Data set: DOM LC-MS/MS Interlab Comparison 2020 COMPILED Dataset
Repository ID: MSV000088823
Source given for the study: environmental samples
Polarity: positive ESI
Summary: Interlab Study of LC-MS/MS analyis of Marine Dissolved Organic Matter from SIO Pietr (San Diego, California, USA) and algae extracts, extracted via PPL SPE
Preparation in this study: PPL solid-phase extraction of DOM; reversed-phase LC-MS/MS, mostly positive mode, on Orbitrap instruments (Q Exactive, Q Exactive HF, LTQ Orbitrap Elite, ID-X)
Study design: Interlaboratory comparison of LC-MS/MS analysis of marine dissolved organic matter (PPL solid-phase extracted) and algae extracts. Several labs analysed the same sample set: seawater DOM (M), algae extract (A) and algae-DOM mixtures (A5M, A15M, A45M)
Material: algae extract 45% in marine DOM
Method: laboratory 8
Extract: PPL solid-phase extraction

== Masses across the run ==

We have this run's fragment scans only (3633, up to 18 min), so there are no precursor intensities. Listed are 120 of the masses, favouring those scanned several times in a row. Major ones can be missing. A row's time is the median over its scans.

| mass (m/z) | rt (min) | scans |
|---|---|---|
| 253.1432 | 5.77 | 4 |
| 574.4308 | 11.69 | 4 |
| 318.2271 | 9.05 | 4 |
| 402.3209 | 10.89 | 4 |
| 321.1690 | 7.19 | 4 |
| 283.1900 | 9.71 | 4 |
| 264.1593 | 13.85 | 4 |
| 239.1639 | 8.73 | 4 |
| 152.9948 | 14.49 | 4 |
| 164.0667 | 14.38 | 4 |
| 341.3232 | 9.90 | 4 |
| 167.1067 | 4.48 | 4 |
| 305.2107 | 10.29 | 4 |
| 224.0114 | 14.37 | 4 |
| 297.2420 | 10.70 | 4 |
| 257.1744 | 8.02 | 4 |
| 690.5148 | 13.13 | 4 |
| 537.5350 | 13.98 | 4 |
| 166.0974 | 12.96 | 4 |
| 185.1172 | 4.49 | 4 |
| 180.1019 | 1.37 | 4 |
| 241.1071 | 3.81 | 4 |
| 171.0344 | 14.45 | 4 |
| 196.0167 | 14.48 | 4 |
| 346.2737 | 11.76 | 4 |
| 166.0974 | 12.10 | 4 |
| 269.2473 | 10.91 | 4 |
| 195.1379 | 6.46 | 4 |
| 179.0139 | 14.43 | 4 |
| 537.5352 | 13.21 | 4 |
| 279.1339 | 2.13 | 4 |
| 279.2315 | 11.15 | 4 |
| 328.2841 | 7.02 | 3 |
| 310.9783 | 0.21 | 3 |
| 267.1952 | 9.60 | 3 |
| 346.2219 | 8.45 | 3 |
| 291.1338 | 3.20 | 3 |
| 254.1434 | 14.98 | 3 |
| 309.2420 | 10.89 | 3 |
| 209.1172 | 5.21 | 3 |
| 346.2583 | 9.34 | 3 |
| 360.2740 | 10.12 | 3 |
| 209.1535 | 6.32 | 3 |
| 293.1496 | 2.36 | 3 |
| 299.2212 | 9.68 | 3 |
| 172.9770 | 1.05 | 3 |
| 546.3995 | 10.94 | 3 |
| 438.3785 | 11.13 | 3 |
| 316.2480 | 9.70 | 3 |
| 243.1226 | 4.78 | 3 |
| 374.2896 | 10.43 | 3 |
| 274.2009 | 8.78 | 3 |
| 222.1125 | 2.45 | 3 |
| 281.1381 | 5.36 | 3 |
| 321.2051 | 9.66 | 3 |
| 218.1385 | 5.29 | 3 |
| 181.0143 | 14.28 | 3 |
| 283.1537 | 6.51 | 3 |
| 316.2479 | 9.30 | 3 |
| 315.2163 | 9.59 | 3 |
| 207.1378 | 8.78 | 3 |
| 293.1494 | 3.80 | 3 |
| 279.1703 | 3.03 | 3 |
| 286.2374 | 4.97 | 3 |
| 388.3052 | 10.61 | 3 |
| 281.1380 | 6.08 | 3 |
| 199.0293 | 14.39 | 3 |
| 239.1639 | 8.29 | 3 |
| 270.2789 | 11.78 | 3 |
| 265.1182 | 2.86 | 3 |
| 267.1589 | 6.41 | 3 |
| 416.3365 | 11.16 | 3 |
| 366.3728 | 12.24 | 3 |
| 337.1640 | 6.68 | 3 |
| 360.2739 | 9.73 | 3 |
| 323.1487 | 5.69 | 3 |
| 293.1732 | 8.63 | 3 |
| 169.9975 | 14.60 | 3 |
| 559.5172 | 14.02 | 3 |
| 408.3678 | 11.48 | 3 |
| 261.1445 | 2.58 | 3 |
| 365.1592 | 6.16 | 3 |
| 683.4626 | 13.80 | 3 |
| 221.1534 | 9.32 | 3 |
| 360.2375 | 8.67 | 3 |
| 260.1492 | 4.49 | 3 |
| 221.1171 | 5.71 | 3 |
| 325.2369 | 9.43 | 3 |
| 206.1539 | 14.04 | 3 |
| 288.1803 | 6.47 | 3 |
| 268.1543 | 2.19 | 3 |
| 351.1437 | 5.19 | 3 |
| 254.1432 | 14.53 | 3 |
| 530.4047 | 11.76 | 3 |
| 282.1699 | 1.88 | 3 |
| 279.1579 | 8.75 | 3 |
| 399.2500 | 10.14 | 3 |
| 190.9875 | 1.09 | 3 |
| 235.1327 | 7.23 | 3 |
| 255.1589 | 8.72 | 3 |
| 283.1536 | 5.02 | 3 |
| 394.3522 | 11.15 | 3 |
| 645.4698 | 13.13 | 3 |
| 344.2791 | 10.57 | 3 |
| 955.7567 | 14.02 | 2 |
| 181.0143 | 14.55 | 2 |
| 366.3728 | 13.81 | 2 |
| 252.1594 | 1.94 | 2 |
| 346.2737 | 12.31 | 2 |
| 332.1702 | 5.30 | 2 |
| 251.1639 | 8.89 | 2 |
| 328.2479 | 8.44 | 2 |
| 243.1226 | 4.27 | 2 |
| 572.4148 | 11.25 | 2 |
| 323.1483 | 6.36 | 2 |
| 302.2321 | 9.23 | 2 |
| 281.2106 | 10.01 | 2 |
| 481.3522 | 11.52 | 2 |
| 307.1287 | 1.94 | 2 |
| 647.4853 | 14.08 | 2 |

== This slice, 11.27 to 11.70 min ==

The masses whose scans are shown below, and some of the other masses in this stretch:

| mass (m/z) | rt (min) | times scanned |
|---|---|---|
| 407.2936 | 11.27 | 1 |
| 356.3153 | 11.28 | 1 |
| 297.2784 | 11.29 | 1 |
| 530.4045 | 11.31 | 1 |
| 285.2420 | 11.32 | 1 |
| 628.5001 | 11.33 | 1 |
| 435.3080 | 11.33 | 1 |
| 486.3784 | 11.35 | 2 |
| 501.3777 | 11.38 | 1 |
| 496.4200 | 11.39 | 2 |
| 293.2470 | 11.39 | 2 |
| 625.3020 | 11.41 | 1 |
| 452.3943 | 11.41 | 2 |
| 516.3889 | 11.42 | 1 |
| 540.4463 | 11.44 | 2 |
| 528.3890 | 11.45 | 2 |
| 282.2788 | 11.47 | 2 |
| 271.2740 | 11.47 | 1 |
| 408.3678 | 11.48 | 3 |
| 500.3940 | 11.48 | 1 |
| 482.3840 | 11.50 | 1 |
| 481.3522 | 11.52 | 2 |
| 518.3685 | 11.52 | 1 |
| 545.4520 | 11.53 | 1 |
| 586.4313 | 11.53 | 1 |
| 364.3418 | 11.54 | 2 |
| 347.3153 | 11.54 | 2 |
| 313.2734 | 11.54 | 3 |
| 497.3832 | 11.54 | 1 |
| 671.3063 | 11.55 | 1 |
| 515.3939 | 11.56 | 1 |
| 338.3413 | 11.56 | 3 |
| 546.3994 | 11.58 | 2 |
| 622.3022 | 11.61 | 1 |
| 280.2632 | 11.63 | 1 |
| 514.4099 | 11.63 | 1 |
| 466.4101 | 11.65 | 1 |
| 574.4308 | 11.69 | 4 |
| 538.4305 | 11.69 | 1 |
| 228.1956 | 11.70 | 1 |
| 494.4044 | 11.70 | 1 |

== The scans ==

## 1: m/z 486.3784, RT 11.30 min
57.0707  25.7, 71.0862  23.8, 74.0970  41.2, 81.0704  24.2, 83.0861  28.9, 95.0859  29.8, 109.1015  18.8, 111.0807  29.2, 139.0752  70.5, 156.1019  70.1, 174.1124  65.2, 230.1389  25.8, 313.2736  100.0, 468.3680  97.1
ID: Ion C27H52NO6+, likely [M+H]+ of C27H51NO6; structure open. Confidence 0.87. Class: Glycerolipids.
Peaks:
  468.3680: C27H50NO5+ (loss of H2O)
  313.2736: C19H37O3+
  230.1389: C11H20NO4+
  174.1124: C8H16NO3+
  156.1019: C8H14NO2+
  139.0752: C8H11O2+
  111.0807: C7H11O+
  109.1015: C8H13+
  95.0859: C7H11+
  83.0861: C6H11+
  81.0704: C6H9+
  74.0970: C4H12N+
  71.0862: C5H11+
  57.0707: C4H9+

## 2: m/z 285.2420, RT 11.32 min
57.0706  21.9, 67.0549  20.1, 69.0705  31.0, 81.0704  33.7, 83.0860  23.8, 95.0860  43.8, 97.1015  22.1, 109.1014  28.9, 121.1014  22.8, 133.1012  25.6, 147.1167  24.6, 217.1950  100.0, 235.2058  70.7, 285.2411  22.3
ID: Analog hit: Methyl 12-hydroxyoctadecanoate | CCCCCCC(O)CCCCCCCCCCC(=O)OC | [M+H]+ | delta -30.0470 | -C2H6. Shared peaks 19, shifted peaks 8. Ion C17H33O3+, neutral C17H32O3. Treat the relationship as a lead only.
Peaks:
  285.2411: precursor
  235.2058: C16H27O+
  217.1950: C16H25+
  147.1167: C11H15+
  133.1012: C10H13+
  121.1014: C9H13+
  109.1014: C8H13+
  97.1015: C7H13+
  95.0860: C7H11+
  83.0860: C6H11+
  81.0704: C6H9+
  69.0705: C5H9+
  67.0549: C5H7+
  57.0706: C4H9+

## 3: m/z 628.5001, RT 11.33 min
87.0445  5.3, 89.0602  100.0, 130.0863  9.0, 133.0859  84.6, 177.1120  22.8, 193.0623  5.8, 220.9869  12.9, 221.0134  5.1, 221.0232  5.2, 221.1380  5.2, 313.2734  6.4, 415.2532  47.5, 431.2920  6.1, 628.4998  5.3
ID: Ion C32H70NO10+, likely [M+NH4]+ of C32H66O10; structure open. Confidence 0.90. Class: Organooxygen compounds.
Ranked candidates for C32H66O10 [M+NH4]+:
  CCCCCCCCCCCCCCOCCOCCOCCOCCOCCOCCOCCOCCOCCO: 0.50
  not listed: 0.50
Peaks:
  628.4998: precursor
  415.2532: C18H39O10+
  313.2734: C19H37O3+
  221.1380: C10H21O5+
  177.1120: C8H17O4+
  133.0859: C6H13O3+
  89.0602: C4H9O2+
  87.0445: C4H7O2+

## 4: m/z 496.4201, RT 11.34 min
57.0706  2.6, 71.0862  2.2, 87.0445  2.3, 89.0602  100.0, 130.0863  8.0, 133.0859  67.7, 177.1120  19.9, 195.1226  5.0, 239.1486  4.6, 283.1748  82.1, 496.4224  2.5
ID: Ion C26H58NO7+, likely [M+NH4]+ of C26H54O7; structure open. Confidence 0.92. Class: Organooxygen compounds.
Peaks:
  496.4224: precursor
  283.1748: C12H27O7+
  239.1486: C10H23O6+
  195.1226: C8H19O5+

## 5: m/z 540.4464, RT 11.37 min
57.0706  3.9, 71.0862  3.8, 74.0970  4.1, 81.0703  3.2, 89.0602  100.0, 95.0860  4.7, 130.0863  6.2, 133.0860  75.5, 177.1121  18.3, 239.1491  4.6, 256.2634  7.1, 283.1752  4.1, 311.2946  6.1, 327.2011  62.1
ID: Tentatively CCCCCCCCCCCCCCOCCOCCOCCOCCOCCOCCOCCO or a related isomer (C28H58O8, [M+NH4]+). Confidence 0.59. Class: Organooxygen compounds.
Peaks:
  327.2011: C14H31O8+
  283.1752: C12H27O7+
  256.2634: C16H34NO+
  239.1491: C10H23O6+
  95.0860: C7H11+

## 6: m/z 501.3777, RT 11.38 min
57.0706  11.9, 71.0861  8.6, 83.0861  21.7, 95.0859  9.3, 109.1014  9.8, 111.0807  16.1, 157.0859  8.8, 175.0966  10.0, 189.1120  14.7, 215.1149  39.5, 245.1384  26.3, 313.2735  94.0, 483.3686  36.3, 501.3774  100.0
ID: Ion C28H53O7+, likely [M+H]+ of C28H52O7; structure open. Confidence 0.98.
Peaks:
  501.3774: precursor
  483.3686: C28H51O6+ (loss of H2O)
  313.2735: C19H37O3+
  245.1384: C12H21O5+
  189.1120: C9H17O4+
  175.0966: C8H15O4+
  157.0859: C8H13O3+
  111.0807: C7H11O+
  109.1014: C8H13+
  95.0859: C7H11+
  83.0861: C6H11+
  71.0861: C5H11+
  57.0706: C4H9+

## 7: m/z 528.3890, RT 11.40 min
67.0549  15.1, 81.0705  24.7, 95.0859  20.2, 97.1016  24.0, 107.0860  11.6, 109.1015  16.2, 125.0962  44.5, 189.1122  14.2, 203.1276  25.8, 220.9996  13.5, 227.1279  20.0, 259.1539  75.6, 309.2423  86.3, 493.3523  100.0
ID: Ion C29H54NO7+, likely [M+NH4]+ of C29H50O7; structure open. Confidence 1.00.
Ranked candidates for C29H50O7 [M+NH4]+:
  CCCC=CCC=CCCCCCCCC(=O)OC(CO)COC(=O)CCCCCCCC(=O)OC (in silico): 0.10
  CCCC=CCC=CCCCCCCCC(=O)OCC(CO)OC(=O)CCCCCCCC(=O)OC (in silico): 0.03
  not listed: 0.87
Peaks:
  493.3523: C29H49O6+ (loss of H2O + NH3)
  309.2423: C19H33O3+
  259.1539: C13H23O5+
  227.1279: C12H19O4+
  203.1276: C10H19O4+
  189.1122: C9H17O4+
  125.0962: C8H13O+
  109.1015: C8H13+
  107.0860: C8H11+
  97.1016: C7H13+
  95.0859: C7H11+
  81.0705: C6H9+
  67.0549: C5H7+

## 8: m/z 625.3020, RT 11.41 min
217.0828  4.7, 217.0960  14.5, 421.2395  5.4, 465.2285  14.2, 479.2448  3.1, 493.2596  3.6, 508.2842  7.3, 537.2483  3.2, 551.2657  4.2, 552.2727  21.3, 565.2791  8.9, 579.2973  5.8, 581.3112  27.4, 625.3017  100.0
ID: Ion C36H41N4O6+, likely [M+H]+ of C36H40N4O6; structure open. Confidence 0.94. Class: Tetrapyrroles and derivatives.
Ranked candidates for C36H40N4O6 [M+H]+:
  C=Cc1c(C)c2cc3nc(c(CC(=O)OC)c4nc(cc5[nH]c(cc1[nH]2)c(C)c5CC)C(C)=C4C(=O)O)C(CCC(=O)OC)C3C: 0.22
  not listed: 0.78
Peaks:
  625.3017: precursor
  581.3112: C35H41N4O4+ (loss of CO2)
  579.2973: C35H39N4O4+ (loss of CH2O2)
  552.2727: C33H36N4O4+•
  551.2657: C33H35N4O4+ (loss of C3H6O2)
  479.2448: C30H31N4O2+
  217.0828: C8H13N2O5+

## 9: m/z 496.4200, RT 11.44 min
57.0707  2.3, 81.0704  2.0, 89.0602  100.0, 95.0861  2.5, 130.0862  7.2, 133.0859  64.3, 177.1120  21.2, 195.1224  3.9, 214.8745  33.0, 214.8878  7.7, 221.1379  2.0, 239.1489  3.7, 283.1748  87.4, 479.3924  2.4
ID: Ion C26H58NO7+, likely [M+NH4]+ of C26H54O7; structure open. Confidence 0.90.
Peaks:
  283.1748: C12H27O7+

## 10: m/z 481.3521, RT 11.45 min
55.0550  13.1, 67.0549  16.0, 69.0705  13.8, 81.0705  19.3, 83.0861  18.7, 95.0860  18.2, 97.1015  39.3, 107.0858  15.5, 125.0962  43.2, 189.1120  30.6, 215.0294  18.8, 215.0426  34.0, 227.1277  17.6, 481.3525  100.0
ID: Ion formula probably C28H49O6+. Confidence 0.81.
Peaks:
  481.3525: precursor
  227.1277: C12H19O4+
  189.1120: C9H17O4+
  125.0962: C8H13O+
  107.0858: C8H11+
  97.1015: C7H13+
  95.0860: C7H11+
  83.0861: C6H11+
  81.0705: C6H9+
  69.0705: C5H9+
  67.0549: C5H7+
  55.0550: C4H7+

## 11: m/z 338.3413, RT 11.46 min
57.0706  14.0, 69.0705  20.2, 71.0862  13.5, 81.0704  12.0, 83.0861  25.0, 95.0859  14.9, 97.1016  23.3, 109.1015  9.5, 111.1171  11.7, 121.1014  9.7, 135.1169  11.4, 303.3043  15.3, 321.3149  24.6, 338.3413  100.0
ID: Ion C22H44NO+, likely [M+H]+ of C22H43NO; structure open. Confidence 0.95. Class: Fatty Acyls.
Peaks:
  338.3413: precursor
  321.3149: C22H41O+ (loss of NH3)
  303.3043: C22H39+ (loss of H2O + NH3)
  135.1169: C10H15+
  121.1014: C9H13+
  111.1171: C8H15+
  109.1015: C8H13+
  97.1016: C7H13+
  95.0859: C7H11+
  83.0861: C6H11+
  81.0704: C6H9+
  71.0862: C5H11+
  69.0705: C5H9+
  57.0706: C4H9+

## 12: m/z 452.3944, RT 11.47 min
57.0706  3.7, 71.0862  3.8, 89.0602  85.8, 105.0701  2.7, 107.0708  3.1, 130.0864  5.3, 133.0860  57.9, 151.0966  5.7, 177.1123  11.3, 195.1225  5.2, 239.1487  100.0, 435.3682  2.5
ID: [M+NH4]+ of C24H50O6; probably CCCCCCCCCCCCCCOCCOCCOCCOCCOCCO or a near isomer. Confidence 0.75. Class: Organooxygen compounds.
Peaks:
  239.1487: C10H23O6+
  195.1225: C8H19O5+
  151.0966: C6H15O4+

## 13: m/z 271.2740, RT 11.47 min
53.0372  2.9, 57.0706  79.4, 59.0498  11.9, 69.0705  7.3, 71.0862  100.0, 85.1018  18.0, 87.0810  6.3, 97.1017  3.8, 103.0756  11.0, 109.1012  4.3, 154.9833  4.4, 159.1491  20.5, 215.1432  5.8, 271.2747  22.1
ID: Ion C16H35N2O+, likely [M+H]+ of C16H34N2O; structure open. Confidence 0.92. Class: Organonitrogen compounds.
Ranked candidates for C16H34N2O [M+H]+:
  N,N-dioctylnitrous amide, CCCCCCCCN(CCCCCCCC)N=O: 0.39
  N,N-bis(2-ethylhexyl)nitrous amide, CCCCC(CC)CN(CC(CC)CCCC)N=O: 0.11
  not listed: 0.50
Peaks:
  271.2747: precursor
  159.1491: C8H19N2O+
  109.1012: C8H13+
  87.0810: C5H11O+
  85.1018: C6H13+
  71.0862: C5H11+
  69.0705: C5H9+
  59.0498: C3H7O+
  57.0706: C4H9+

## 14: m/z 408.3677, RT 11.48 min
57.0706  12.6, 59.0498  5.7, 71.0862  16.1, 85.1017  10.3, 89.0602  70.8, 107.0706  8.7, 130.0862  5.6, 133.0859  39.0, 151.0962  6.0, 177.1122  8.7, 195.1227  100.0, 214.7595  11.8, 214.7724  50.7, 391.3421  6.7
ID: Ion C22H50NO5+, likely [M+NH4]+ of C22H46O5; structure open. Confidence 0.80.
Ranked candidates for C22H46O5 [M+NH4]+:
  2-[2-[2-(2-tetradecoxyethoxy)ethoxy]ethoxy]ethanol, CCCCCCCCCCCCCCOCCOCCOCCOCCO: 0.29
  CCCCCCCCCCCCC(C)OCCOCCOCCOCCO (in silico): 0.03
  not listed: 0.68
Peaks:
  391.3421: C22H47O5+ (loss of NH3)
  195.1227: C8H19O5+
  151.0962: C6H15O4+
  107.0706: C4H11O3+
  85.1017: C6H13+
  71.0862: C5H11+
  59.0498: C3H7O+
  57.0706: C4H9+

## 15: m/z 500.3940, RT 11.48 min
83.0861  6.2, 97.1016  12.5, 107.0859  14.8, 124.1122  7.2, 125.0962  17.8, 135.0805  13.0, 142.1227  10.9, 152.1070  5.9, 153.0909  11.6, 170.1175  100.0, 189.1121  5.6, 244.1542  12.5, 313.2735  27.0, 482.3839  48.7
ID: Ion C28H54NO6+, likely [M+H]+ of C28H53NO6; structure open. Confidence 1.00. Class: Glycerolipids.
Peaks:
  482.3839: C28H52NO5+ (loss of H2O)
  313.2735: C19H37O3+
  244.1542: C12H22NO4+
  189.1121: C9H17O4+
  170.1175: C9H16NO2+
  153.0909: C9H13O2+
  152.1070: C9H14NO+
  142.1227: C8H16NO+
  135.0805: C9H11O+
  125.0962: C8H13O+
  124.1122: C8H14N+
  107.0859: C8H11+
  97.1016: C7H13+
  83.0861: C6H11+

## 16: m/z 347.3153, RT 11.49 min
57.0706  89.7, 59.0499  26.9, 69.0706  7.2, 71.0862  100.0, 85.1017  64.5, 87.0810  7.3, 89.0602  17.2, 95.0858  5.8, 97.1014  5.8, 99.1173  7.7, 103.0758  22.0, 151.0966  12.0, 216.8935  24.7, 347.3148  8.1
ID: Ion C20H43O4+, likely [M+H]+ of C20H42O4; structure open. Confidence 0.98. Class: Organooxygen compounds.
Peaks:
  347.3148: precursor
  151.0966: C6H15O4+
  103.0758: C5H11O2+
  99.1173: C7H15+
  97.1014: C7H13+
  95.0858: C7H11+
  87.0810: C5H11O+
  85.1017: C6H13+
  71.0862: C5H11+
  69.0706: C5H9+
  59.0499: C3H7O+
  57.0706: C4H9+

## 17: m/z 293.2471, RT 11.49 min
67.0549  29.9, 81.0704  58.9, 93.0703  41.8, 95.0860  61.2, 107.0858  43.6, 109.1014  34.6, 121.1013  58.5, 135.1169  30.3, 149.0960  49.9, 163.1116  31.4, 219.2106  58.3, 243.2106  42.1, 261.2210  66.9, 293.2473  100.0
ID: Tentatively the lipid FA 18:3 methyl ester (C19H32O2, [M+H]+). Confidence 0.51.
Peaks:
  293.2473: precursor
  261.2210: C18H29O+ (loss of CH4O)
  243.2106: C18H27+
  219.2106: C16H27+ (loss of C3H6O2)
  163.1116: C11H15O+
  149.0960: C10H13O+
  135.1169: C10H15+
  121.1013: C9H13+
  109.1014: C8H13+
  107.0858: C8H11+
  95.0860: C7H11+
  93.0703: C7H9+
  81.0704: C6H9+
  67.0549: C5H7+

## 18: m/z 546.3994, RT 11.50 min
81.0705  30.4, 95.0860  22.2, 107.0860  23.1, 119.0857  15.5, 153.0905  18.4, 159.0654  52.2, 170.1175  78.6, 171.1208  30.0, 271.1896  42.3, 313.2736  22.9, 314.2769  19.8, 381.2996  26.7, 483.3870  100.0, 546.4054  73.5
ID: Small ions: 119.0857 C9H11+, 107.0860 C8H11+, 95.0860 C7H11+, 81.0705 C6H9+.

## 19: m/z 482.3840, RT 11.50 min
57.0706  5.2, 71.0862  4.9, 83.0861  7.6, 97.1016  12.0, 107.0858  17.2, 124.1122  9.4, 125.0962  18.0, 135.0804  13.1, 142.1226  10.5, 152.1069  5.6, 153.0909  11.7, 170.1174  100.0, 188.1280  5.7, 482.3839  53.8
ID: Appears at about the same time as scan 15, and the two masses fit one molecule, C28H53NO6, as [M+H]+ there and [M+H-H2O]+ here. That would make the ion C28H52NO5+.
Peaks:
  482.3839: precursor
  188.1280: C9H18NO3+
  170.1174: C9H16NO2+
  153.0909: C9H13O2+
  152.1069: C9H14NO+
  142.1226: C8H16NO+
  135.0804: C9H11O+
  125.0962: C8H13O+
  124.1122: C8H14N+
  107.0858: C8H11+
  97.1016: C7H13+
  83.0861: C6H11+
  71.0862: C5H11+
  57.0706: C4H9+

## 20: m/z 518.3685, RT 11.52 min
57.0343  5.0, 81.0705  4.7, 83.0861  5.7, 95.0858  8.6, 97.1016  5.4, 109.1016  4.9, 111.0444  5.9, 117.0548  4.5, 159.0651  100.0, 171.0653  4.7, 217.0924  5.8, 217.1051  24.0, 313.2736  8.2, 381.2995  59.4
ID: Ion C27H52NO8+, likely [M+NH4]+ of C27H48O8; structure open. Confidence 0.95.
Ranked candidates for C27H48O8 [M+NH4]+:
  2,3-diacetyloxypropyl 12-acetyloxyoctadecanoate, CCCCCCC(CCCCCCCCCCC(=O)OCC(COC(C)=O)OC(C)=O)OC(C)=O: 0.45
  1,3-diacetyloxypropan-2-yl 12-acetyloxyoctadecanoate, CCCCCCC(CCCCCCCCCCC(=O)OC(COC(C)=O)COC(C)=O)OC(C)=O: 0.07
  CCCCCCCC(CCCCCCCCCC(=O)OCC(COC(C)=O)OC(C)=O)OC(C)=O: 0.06
  2,3-diacetyloxypropyl 9-acetyloxyoctadecanoate, CCCCCCCCCC(CCCCCCCC(=O)OCC(COC(C)=O)OC(C)=O)OC(C)=O: 0.04
  1,3-diacetyloxypropan-2-yl 10-acetyloxyoctadecanoate, CCCCCCCCC(CCCCCCCCC(=O)OC(COC(C)=O)COC(C)=O)OC(C)=O: 0.03
  not listed: 0.35
Peaks:
  381.2995: C23H41O4+
  313.2736: C19H37O3+
  171.0653: C8H11O4+
  159.0651: C7H11O4+
  117.0548: C5H9O3+
  111.0444: C6H7O2+
  109.1016: C8H13+
  97.1016: C7H13+
  95.0858: C7H11+
  83.0861: C6H11+
  81.0705: C6H9+
  57.0343: C3H5O+

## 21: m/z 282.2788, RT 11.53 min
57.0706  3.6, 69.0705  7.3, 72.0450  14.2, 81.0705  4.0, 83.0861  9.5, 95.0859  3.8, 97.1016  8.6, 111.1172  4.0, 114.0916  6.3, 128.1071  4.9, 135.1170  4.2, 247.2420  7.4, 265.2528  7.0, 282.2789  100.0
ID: Tentatively the lipid FA 16:1 amide of dimethylamine (C18H35NO, [M+H]+). Confidence 0.58.
Peaks:
  282.2789: precursor
  265.2528: C18H33O+ (loss of NH3)
  247.2420: C18H31+ (loss of H2O + NH3)
  135.1170: C10H15+
  128.1071: C7H14NO+
  114.0916: C6H12NO+
  111.1172: C8H15+
  97.1016: C7H13+
  95.0859: C7H11+
  83.0861: C6H11+
  81.0705: C6H9+
  72.0450: C3H6NO+
  69.0705: C5H9+
  57.0706: C4H9+

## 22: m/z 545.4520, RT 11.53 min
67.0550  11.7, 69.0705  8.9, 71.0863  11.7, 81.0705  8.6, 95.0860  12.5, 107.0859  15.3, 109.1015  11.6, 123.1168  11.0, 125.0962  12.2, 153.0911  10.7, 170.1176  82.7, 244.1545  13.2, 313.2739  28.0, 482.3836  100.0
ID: Ion C30H61N2O6+, likely [M+NH4]+ of C30H57NO6; structure open. Confidence 0.94. Class: Glycerolipids.
Ranked candidates for C30H57NO6 [M+NH4]+:
  CCCCCCCCCCCCCCCCCC(=O)OC(CO)COC(=O)CCCCCCCC(N)=O (in silico): 0.09
  CCCCCCCCCCCCCCCCCC(=O)OCC(CO)OC(=O)CCCCCCCC(N)=O (in silico): 0.06
  not listed: 0.85
Peaks:
  482.3836: C28H52NO5+
  313.2739: C19H37O3+
  244.1545: C12H22NO4+
  170.1176: C9H16NO2+
  153.0911: C9H13O2+
  125.0962: C8H13O+
  123.1168: C9H15+
  109.1015: C8H13+
  107.0859: C8H11+
  95.0860: C7H11+
  81.0705: C6H9+
  71.0863: C5H11+
  69.0705: C5H9+
  67.0550: C5H7+

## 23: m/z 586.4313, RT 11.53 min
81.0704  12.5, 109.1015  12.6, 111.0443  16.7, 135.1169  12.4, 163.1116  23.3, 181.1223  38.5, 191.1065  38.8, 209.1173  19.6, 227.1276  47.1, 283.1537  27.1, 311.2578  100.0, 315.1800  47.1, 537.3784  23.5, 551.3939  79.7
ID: Ion C32H60NO8+, likely [M+NH4]+ of C32H56O8; structure open. Confidence 0.99. Class: Glycerolipids.
Peaks:
  551.3939: C32H55O7+ (loss of H2O + NH3)
  537.3784: C31H53O7+
  315.1800: C16H27O6+
  311.2578: C19H35O3+
  283.1537: C15H23O5+
  227.1276: C12H19O4+
  209.1173: C12H17O3+
  191.1065: C12H15O2+
  181.1223: C11H17O2+
  163.1116: C11H15O+
  135.1169: C10H15+
  111.0443: C6H7O2+
  109.1015: C8H13+
  81.0704: C6H9+

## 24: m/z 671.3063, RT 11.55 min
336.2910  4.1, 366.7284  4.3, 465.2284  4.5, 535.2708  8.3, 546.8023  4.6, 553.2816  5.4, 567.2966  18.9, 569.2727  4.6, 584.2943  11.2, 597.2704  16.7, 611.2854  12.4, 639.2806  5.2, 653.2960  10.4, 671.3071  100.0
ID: Neutral losses: H2O to 653.2960, CH4O to 639.2806, C2H4O2 to 611.2854. Tentative formulas, best first: C35H42F3N4O6+ 0.81. If right, neutral C35H41F3N4O6, [M+H]+. Under C35H42F3N4O6+: fragment formulas: 653.2960 C35H40F3N4O5+, 639.2806 C34H38F3N4O5+, 611.2854 C33H38F3N4O4+.

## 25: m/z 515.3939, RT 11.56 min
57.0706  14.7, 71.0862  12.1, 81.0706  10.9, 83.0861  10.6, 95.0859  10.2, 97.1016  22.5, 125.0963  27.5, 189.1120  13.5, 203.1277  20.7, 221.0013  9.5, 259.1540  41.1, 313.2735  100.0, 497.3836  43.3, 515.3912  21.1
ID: Ion C29H55O7+, likely [M+H]+ of C29H54O7; structure open. Confidence 0.99. Class: Glycerolipids.
Ranked candidates for C29H54O7 [M+H]+:
  CCCCCCCCCCCCCCCC(=O)OCC(CO)OC(=O)CCCCCCCC(=O)OC (in silico): 0.06
  CCCCCCCCCCCCCCCC(=O)OC(CO)COC(=O)CCCCCCCC(=O)OC (in silico): 0.05
  not listed: 0.89
Peaks:
  515.3912: precursor
  497.3836: C29H53O6+ (loss of H2O)
  313.2735: C19H37O3+
  259.1540: C13H23O5+
  203.1277: C10H19O4+
  189.1120: C9H17O4+
  125.0963: C8H13O+
  97.1016: C7H13+
  95.0859: C7H11+
  83.0861: C6H11+
  81.0706: C6H9+
  71.0862: C5H11+
  57.0706: C4H9+

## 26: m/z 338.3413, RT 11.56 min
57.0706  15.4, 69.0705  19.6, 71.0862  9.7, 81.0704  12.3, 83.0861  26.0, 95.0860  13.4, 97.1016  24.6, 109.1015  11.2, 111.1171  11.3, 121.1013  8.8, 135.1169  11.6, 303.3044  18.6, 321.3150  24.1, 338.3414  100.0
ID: Ion C22H44NO+, likely [M+H]+ of C22H43NO; structure open. Confidence 0.95. Class: Fatty Acyls.
Peaks:
  338.3414: precursor
  321.3150: C22H41O+ (loss of NH3)
  303.3044: C22H39+ (loss of H2O + NH3)
  135.1169: C10H15+
  121.1013: C9H13+
  111.1171: C8H15+
  109.1015: C8H13+
  97.1016: C7H13+
  95.0860: C7H11+
  83.0861: C6H11+
  81.0704: C6H9+
  71.0862: C5H11+
  69.0705: C5H9+
  57.0706: C4H9+

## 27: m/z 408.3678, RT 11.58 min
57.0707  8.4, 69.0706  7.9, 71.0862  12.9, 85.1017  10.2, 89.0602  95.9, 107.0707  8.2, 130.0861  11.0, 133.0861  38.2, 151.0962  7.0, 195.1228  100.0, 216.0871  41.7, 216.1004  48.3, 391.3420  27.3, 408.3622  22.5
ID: Tentatively 2-[2-[2-(2-tetradecoxyethoxy)ethoxy]ethoxy]ethanol, CCCCCCCCCCCCCCOCCOCCOCCOCCO or a related isomer (C22H46O5, [M+NH4]+). Confidence 0.58. Class: Organooxygen compounds.
Peaks:
  391.3420: C22H47O5+ (loss of NH3)
  195.1228: C8H19O5+
  151.0962: C6H15O4+
  107.0707: C4H11O3+
  85.1017: C6H13+
  71.0862: C5H11+
  69.0706: C5H9+
  57.0707: C4H9+

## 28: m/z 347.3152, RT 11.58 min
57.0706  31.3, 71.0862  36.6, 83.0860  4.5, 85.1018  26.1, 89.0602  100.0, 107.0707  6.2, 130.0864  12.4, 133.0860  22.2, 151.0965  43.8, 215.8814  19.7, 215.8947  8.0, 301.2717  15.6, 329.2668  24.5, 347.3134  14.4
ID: Tentatively 2-[2-(2-tetradecoxyethoxy)ethoxy]ethanol, CCCCCCCCCCCCCCOCCOCCOCCO or a related isomer (C20H42O4, [M+H]+). Confidence 0.51. Class: Organooxygen compounds.
Peaks:
  347.3134: precursor
  151.0965: C6H15O4+
  107.0707: C4H11O3+
  85.1018: C6H13+
  83.0860: C6H11+
  71.0862: C5H11+
  57.0706: C4H9+

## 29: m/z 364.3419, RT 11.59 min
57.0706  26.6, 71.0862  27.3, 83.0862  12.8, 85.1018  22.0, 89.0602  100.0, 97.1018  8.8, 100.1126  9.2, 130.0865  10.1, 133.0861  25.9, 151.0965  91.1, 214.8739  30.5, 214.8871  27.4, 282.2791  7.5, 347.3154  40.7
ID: Elutes with scan 28, and the two masses fit one molecule, C20H42O4, as [M+H]+ there and [M+NH4]+ here. Tentatively 2-[2-(2-tetradecoxyethoxy)ethoxy]ethanol, CCCCCCCCCCCCCCOCCOCCOCCO or a related isomer (C20H42O4, [M+NH4]+). Confidence 0.57. Class: Organooxygen compounds.
Peaks:
  347.3154: C20H43O4+ (loss of NH3)
  282.2791: C18H36NO+
  151.0965: C6H15O4+
  97.1018: C7H13+
  85.1018: C6H13+
  83.0862: C6H11+
  71.0862: C5H11+
  57.0706: C4H9+

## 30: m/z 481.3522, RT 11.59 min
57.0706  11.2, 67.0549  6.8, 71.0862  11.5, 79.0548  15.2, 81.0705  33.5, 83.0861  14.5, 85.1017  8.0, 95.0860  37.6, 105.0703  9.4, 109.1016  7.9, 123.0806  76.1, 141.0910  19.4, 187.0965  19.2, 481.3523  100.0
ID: Ion formula probably C28H49O6+. Confidence 0.55.
Peaks:
  481.3523: precursor
  187.0965: C9H15O4+
  141.0910: C8H13O2+
  123.0806: C8H11O+
  109.1016: C8H13+
  105.0703: C8H9+
  95.0860: C7H11+
  85.1017: C6H13+
  83.0861: C6H11+
  81.0705: C6H9+
  79.0548: C6H7+
  71.0862: C5H11+
  67.0549: C5H7+
  57.0706: C4H9+

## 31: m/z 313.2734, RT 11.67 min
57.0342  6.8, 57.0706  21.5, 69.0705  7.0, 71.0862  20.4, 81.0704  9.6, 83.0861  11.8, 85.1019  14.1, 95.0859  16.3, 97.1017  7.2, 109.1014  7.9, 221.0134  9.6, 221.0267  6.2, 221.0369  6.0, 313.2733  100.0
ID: Probably MG 16:0, C19H38O4, as [M+H-H2O]+. Confidence 0.80.
Peaks:
  313.2733: precursor
  109.1014: C8H13+
  97.1017: C7H13+
  95.0859: C7H11+
  85.1019: C6H13+
  83.0861: C6H11+
  81.0704: C6H9+
  71.0862: C5H11+
  69.0705: C5H9+
  57.0706: C4H9+
  57.0342: C3H5O+

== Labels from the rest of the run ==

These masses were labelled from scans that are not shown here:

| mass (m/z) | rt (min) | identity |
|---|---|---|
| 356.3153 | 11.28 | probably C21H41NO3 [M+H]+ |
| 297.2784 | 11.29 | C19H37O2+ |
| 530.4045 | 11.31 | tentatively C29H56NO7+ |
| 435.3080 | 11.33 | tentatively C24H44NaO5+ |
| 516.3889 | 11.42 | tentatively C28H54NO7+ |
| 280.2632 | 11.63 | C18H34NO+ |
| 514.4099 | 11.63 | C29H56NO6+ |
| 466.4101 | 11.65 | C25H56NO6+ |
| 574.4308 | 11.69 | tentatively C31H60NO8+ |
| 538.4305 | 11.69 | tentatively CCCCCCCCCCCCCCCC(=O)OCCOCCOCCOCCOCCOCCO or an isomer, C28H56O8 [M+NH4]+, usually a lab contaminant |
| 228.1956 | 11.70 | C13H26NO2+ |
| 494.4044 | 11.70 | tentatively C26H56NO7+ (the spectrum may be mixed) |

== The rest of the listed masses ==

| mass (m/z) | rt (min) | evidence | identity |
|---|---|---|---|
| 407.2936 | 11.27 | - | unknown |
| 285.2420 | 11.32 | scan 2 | probably C17H32O3 [M+H]+ |
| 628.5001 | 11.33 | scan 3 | probably C32H66O10 [M+NH4]+ |
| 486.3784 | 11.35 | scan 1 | probably C27H51NO6 [M+H]+ |
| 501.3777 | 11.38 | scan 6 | probably C28H52O7 [M+H]+ |
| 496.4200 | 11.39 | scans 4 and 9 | probably C26H54O7 [M+NH4]+, in a PEG-type series, so probably a contaminant |
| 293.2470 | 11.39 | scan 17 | tentatively FA 18:3 methyl ester, C19H32O2 [M+H]+ |
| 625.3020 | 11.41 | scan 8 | probably C36H40N4O6 [M+H]+ |
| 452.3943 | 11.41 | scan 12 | likely CCCCCCCCCCCCCCOCCOCCOCCOCCOCCO or an isomer, C24H50O6 [M+NH4]+, usually a lab contaminant |
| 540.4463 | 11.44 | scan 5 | tentatively CCCCCCCCCCCCCCOCCOCCOCCOCCOCCOCCOCCO or an isomer, C28H58O8 [M+NH4]+, usually a lab contaminant |
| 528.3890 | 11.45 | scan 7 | probably C29H50O7 [M+NH4]+ |
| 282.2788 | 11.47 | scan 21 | tentatively FA 16:1 amide of dimethylamine, C18H35NO [M+H]+ |
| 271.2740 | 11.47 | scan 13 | probably C16H34N2O [M+H]+ |
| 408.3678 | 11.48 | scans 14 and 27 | tentatively 2-[2-[2-(2-tetradecoxyethoxy)ethoxy]ethoxy]ethanol or an isomer, C22H46O5 [M+NH4]+, usually a lab contaminant |
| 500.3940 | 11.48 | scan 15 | probably C28H53NO6 [M+H]+ |
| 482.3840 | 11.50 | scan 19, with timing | probably [M+H-H2O]+ of the molecule that gives 500.3940 (C28H53NO6) |
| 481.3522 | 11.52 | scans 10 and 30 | tentatively C28H49O6+ |
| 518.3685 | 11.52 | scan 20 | probably C27H48O8 [M+NH4]+ |
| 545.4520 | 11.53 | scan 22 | probably C30H57NO6 [M+NH4]+ |
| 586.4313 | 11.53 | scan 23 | probably C32H56O8 [M+NH4]+ |
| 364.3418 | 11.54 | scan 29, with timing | probably [M+NH4]+ of the molecule that gives 347.3153 (tentatively 2-[2-(2-tetradecoxyethoxy)ethoxy]ethanol or an isomer), usually a lab contaminant |
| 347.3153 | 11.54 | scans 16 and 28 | tentatively 2-[2-(2-tetradecoxyethoxy)ethoxy]ethanol or an isomer, C20H42O4 [M+H]+, usually a lab contaminant |
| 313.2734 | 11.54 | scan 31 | likely MG 16:0, C19H38O4 [M+H-H2O]+ |
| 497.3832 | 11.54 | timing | probably [M+H-H2O]+ of the molecule that gives 515.3939 (C29H54O7) |
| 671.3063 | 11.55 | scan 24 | unknown |
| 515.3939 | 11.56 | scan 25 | probably C29H54O7 [M+H]+ |
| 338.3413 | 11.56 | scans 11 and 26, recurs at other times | probably C22H43NO [M+H]+ (perhaps background, or a peak's tail) |
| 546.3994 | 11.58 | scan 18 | unknown |
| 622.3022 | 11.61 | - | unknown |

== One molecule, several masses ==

- At 11.48 min, 2 masses probably come from one molecule, C28H53NO6: 500.3940 [M+H]+ and 482.3840 [M+H-H2O]+.
- At 11.54 min, 2 masses probably come from one molecule, tentatively 2-[2-(2-tetradecoxyethoxy)ethoxy]ethanol or an isomer (C20H42O4), usually a lab contaminant: 347.3153 [M+H]+ and 364.3418 [M+NH4]+.
- At 11.56 min, 2 masses probably come from one molecule, C29H54O7: 515.3939 [M+H]+ and 497.3832 [M+H-H2O]+.